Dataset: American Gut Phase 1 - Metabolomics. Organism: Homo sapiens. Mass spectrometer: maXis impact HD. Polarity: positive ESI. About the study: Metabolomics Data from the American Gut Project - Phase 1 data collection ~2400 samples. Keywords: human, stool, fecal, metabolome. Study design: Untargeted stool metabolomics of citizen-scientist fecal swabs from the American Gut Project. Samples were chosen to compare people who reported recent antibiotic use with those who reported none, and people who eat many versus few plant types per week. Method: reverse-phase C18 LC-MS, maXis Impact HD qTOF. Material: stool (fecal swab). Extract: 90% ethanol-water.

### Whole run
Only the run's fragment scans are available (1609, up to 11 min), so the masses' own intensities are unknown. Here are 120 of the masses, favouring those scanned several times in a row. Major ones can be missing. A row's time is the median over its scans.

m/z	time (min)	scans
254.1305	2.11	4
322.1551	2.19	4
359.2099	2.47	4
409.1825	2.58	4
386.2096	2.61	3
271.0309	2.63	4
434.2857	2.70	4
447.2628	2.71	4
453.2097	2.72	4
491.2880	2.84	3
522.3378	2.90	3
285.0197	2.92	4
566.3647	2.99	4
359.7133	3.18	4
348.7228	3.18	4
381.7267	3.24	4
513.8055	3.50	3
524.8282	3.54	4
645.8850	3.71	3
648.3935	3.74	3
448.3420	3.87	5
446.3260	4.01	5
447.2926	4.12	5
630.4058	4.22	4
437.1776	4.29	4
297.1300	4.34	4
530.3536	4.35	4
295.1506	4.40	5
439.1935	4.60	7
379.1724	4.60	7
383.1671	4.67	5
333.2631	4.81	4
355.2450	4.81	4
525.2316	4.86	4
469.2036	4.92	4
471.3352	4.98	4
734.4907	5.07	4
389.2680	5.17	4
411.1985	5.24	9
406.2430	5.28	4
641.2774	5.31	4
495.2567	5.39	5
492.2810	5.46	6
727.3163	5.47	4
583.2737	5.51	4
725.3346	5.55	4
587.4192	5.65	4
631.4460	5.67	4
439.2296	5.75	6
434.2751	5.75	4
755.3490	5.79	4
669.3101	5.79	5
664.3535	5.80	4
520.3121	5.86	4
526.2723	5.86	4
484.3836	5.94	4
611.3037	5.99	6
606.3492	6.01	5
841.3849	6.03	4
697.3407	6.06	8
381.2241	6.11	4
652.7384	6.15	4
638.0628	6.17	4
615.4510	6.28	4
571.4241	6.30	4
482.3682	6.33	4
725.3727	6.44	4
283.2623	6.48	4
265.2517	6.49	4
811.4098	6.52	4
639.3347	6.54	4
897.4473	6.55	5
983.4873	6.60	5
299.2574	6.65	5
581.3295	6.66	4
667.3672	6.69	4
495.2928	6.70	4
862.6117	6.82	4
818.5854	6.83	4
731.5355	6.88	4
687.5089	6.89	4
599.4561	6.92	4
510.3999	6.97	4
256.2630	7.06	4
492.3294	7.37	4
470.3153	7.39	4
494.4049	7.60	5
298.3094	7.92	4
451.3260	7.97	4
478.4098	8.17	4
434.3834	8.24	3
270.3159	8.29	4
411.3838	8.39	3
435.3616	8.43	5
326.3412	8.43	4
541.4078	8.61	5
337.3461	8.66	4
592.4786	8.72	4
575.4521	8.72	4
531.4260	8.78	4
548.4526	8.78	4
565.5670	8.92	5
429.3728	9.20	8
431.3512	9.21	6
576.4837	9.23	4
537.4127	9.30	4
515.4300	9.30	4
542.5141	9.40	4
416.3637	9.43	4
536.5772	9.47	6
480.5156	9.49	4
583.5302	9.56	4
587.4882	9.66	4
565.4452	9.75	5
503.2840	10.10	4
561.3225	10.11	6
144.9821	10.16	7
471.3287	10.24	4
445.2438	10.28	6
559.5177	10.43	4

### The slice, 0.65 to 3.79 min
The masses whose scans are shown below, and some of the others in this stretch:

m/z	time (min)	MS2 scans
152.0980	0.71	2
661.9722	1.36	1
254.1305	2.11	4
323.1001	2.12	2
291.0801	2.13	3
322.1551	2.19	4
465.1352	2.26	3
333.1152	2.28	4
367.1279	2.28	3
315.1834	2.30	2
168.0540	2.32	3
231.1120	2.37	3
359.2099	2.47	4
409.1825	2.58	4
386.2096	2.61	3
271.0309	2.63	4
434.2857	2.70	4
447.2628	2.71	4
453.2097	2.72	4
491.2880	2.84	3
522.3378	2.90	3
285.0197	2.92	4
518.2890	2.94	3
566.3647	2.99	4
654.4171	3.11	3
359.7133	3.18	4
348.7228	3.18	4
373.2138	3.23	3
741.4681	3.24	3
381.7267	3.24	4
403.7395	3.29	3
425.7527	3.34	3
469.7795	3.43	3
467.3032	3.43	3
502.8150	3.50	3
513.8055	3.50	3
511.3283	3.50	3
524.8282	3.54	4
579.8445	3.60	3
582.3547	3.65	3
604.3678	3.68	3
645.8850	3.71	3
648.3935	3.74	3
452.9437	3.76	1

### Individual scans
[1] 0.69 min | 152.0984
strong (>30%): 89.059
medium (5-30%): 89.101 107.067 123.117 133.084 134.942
No annotation.

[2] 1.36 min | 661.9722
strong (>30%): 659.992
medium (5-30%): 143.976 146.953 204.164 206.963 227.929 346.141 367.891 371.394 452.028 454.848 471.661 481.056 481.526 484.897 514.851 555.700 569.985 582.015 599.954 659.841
Likely inorganic or metal-containing ion. Estimated probability 0.65.

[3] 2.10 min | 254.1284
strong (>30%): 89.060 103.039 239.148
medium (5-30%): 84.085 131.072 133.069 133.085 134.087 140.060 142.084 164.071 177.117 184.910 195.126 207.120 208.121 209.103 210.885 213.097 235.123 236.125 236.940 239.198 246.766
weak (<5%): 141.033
Low-mass fragments fit 89.060 C4H9O2+. Commonly read as 89.060 (polyethylene glycol unit), though other structures fit.

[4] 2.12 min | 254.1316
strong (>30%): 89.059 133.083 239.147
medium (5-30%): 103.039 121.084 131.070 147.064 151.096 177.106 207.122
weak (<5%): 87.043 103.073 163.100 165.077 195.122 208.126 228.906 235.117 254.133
No confident match or formula.

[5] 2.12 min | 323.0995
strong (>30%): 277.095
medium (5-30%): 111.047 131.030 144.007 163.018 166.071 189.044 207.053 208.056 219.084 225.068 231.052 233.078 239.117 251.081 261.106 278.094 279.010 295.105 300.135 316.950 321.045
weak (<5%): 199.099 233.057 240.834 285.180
Ion formula probably C16H16N2NaO4+. Estimated probability 0.57.
Fragment ions:
131.030: C3H8NaO4+
207.053: C11H8N2NaO+
231.052: C13H8N2NaO+
233.057: C14H10NaO2+
239.117: C15H15N2O+
251.081: C15H11N2O2+
277.095: C15H14N2NaO2+
295.105: C15H16N2NaO3+

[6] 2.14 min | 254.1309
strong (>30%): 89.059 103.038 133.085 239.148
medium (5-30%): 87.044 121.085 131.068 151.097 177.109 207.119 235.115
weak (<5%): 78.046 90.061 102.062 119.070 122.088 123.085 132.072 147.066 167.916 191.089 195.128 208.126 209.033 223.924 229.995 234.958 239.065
Unknown.

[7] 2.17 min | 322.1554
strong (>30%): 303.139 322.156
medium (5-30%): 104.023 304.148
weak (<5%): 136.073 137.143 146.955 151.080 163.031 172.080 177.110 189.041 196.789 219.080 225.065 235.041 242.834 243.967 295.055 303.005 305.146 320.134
Ion formula probably C19H20N3O2+. A better scan would help confirm this.

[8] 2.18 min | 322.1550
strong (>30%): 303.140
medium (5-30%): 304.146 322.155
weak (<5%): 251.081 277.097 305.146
Ion formula probably C19H20N3O2+. A better scan would help confirm this.

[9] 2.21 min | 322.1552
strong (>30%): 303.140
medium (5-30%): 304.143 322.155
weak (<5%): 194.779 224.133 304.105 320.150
Ion formula probably C19H20N3O2+. A better scan would help confirm this.

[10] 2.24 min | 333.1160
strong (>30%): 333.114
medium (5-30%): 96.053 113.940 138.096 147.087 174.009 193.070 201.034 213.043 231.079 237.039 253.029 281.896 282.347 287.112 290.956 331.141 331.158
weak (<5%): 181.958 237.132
Ion formula probably C12H22NaO9+. A better scan would help confirm this.

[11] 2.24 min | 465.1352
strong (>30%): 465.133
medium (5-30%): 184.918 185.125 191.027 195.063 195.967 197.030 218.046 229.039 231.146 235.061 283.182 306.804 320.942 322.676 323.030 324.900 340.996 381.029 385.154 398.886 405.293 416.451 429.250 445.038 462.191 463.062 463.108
Ion formula probably C20H26NaO11+. A better scan would help confirm this.

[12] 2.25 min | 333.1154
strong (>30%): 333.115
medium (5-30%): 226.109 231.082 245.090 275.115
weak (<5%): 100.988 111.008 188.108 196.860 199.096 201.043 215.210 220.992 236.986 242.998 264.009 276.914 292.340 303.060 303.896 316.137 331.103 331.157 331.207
Ion formula probably C12H22NaO9+. A better scan would help confirm this.

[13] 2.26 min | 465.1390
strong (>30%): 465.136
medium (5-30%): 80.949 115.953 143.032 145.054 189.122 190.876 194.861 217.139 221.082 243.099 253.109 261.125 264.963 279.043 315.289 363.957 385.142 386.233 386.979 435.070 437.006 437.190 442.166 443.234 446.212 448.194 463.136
Ion formula probably C20H26NaO11+. A better scan would help confirm this.

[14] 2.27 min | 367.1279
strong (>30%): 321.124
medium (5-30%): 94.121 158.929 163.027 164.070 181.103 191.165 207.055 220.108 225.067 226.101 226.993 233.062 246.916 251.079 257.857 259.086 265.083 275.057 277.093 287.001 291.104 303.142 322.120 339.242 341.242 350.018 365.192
Ion formula probably C20H19N2O5+. A better scan would help confirm this. Estimated probability 0.82.
Fragment ions:
163.027: C8H5NO3+•
164.070: C9H10NO2+
207.055: C13H7N2O+
225.067: C13H9N2O2+
251.079: C12H13NO5+•
259.086: C17H11N2O+
265.083: C12H13N2O5+
275.057: C17H9NO3+•
277.093: C14H15NO5+•
321.124: C19H17N2O3+

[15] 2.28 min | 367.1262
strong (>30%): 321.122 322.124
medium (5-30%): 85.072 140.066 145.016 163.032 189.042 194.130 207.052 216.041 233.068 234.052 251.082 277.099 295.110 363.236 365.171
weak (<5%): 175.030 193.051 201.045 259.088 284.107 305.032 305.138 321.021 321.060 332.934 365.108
Ion formula probably C20H19N2O5+. A better scan would help confirm this. Estimated probability 0.80.
Fragment ions:
207.052: C10H9NO4+•
251.082: C15H11N2O2+
321.122: C19H17N2O3+

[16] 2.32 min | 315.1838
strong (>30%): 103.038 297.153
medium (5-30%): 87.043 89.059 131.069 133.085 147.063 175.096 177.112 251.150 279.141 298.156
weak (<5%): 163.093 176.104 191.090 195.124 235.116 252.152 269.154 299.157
Probably not a sample metabolite as such: magnesium adduct ion, MgC15H31O3S+. Estimated probability 0.50.

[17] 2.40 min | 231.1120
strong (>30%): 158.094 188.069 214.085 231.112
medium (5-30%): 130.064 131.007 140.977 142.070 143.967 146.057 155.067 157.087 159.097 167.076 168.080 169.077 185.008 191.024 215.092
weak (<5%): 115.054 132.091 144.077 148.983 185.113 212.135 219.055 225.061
Composition C13H15N2O2+; not identified further. Estimated probability 0.96. Likely class: Harmala alkaloids. A better scan would help confirm this.
Fragment ions:
115.054: C9H7+
130.064: C9H8N+
168.080: C12H10N+
188.069: C11H10NO2+
214.085: C13H12NO2+
231.112: C13H15N2O2+ (precursor)

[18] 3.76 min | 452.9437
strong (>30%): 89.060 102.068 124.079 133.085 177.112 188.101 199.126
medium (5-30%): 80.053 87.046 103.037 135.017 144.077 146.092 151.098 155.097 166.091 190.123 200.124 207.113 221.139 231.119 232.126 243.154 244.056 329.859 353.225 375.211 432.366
Low-mass fragments fit 146.092 C5H12N3O2+, 89.060 C4H9O2+. Commonly read as 89.060 (polyethylene glycol unit), though other structures fit.

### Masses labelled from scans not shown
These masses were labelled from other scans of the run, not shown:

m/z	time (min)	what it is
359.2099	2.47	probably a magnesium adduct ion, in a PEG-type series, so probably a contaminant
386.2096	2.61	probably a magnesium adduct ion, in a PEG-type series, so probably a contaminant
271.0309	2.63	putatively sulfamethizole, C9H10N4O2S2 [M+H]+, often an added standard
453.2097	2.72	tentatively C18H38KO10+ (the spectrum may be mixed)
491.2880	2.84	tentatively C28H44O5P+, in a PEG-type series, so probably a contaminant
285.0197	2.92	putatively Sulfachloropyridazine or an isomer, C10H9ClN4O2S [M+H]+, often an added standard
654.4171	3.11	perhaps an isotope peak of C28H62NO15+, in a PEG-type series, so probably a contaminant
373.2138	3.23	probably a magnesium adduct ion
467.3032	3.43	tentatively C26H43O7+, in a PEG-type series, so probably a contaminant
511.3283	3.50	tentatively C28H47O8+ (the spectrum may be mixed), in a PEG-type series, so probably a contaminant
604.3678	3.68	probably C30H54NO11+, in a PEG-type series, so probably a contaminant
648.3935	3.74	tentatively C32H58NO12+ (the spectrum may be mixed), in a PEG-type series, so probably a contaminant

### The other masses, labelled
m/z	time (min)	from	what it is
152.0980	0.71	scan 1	unknown
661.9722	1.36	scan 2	probably an inorganic or metal-containing ion
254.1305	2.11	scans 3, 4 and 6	unknown
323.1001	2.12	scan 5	tentatively C16H16N2NaO4+
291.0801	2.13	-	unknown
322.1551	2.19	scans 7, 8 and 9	tentatively C19H20N3O2+
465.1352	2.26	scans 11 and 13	tentatively C20H26NaO11+
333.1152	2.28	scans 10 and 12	tentatively C12H22NaO9+
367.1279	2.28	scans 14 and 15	tentatively C20H19N2O5+
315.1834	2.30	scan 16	probably a magnesium adduct ion, in a PEG-type series, so probably a contaminant
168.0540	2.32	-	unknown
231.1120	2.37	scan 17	probably C13H15N2O2+
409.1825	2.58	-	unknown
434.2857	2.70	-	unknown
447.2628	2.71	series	likely an ethoxylated polymer, one of a series with steps of C2H4O
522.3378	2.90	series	likely an ethoxylated polymer, one of a series with steps of C2H4O
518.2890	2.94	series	likely an ethoxylated polymer, one of a series with steps of C2H4O
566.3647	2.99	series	likely an ethoxylated polymer, one of a series with steps of C2H4O
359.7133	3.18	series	likely an ethoxylated polymer, one of a series with steps of C2H4O
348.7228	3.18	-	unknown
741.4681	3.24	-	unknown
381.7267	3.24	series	likely an ethoxylated polymer, one of a series with steps of C2H4O
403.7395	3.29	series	likely an ethoxylated polymer, one of a series with steps of C2H4O
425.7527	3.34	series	likely an ethoxylated polymer, one of a series with steps of C2H4O
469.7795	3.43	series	likely an ethoxylated polymer, one of a series with steps of C2H4O
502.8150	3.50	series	likely an ethoxylated polymer, one of a series with steps of C2H4O
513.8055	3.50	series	likely an ethoxylated polymer, one of a series with steps of C2H4O
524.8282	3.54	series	likely an ethoxylated polymer, one of a series with steps of C2H4O
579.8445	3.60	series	likely an ethoxylated polymer, one of a series with steps of C2H4O
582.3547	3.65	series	likely an ethoxylated polymer, one of a series with steps of C2H4O
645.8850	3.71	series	likely an ethoxylated polymer, one of a series with steps of C2H4O
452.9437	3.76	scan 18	unknown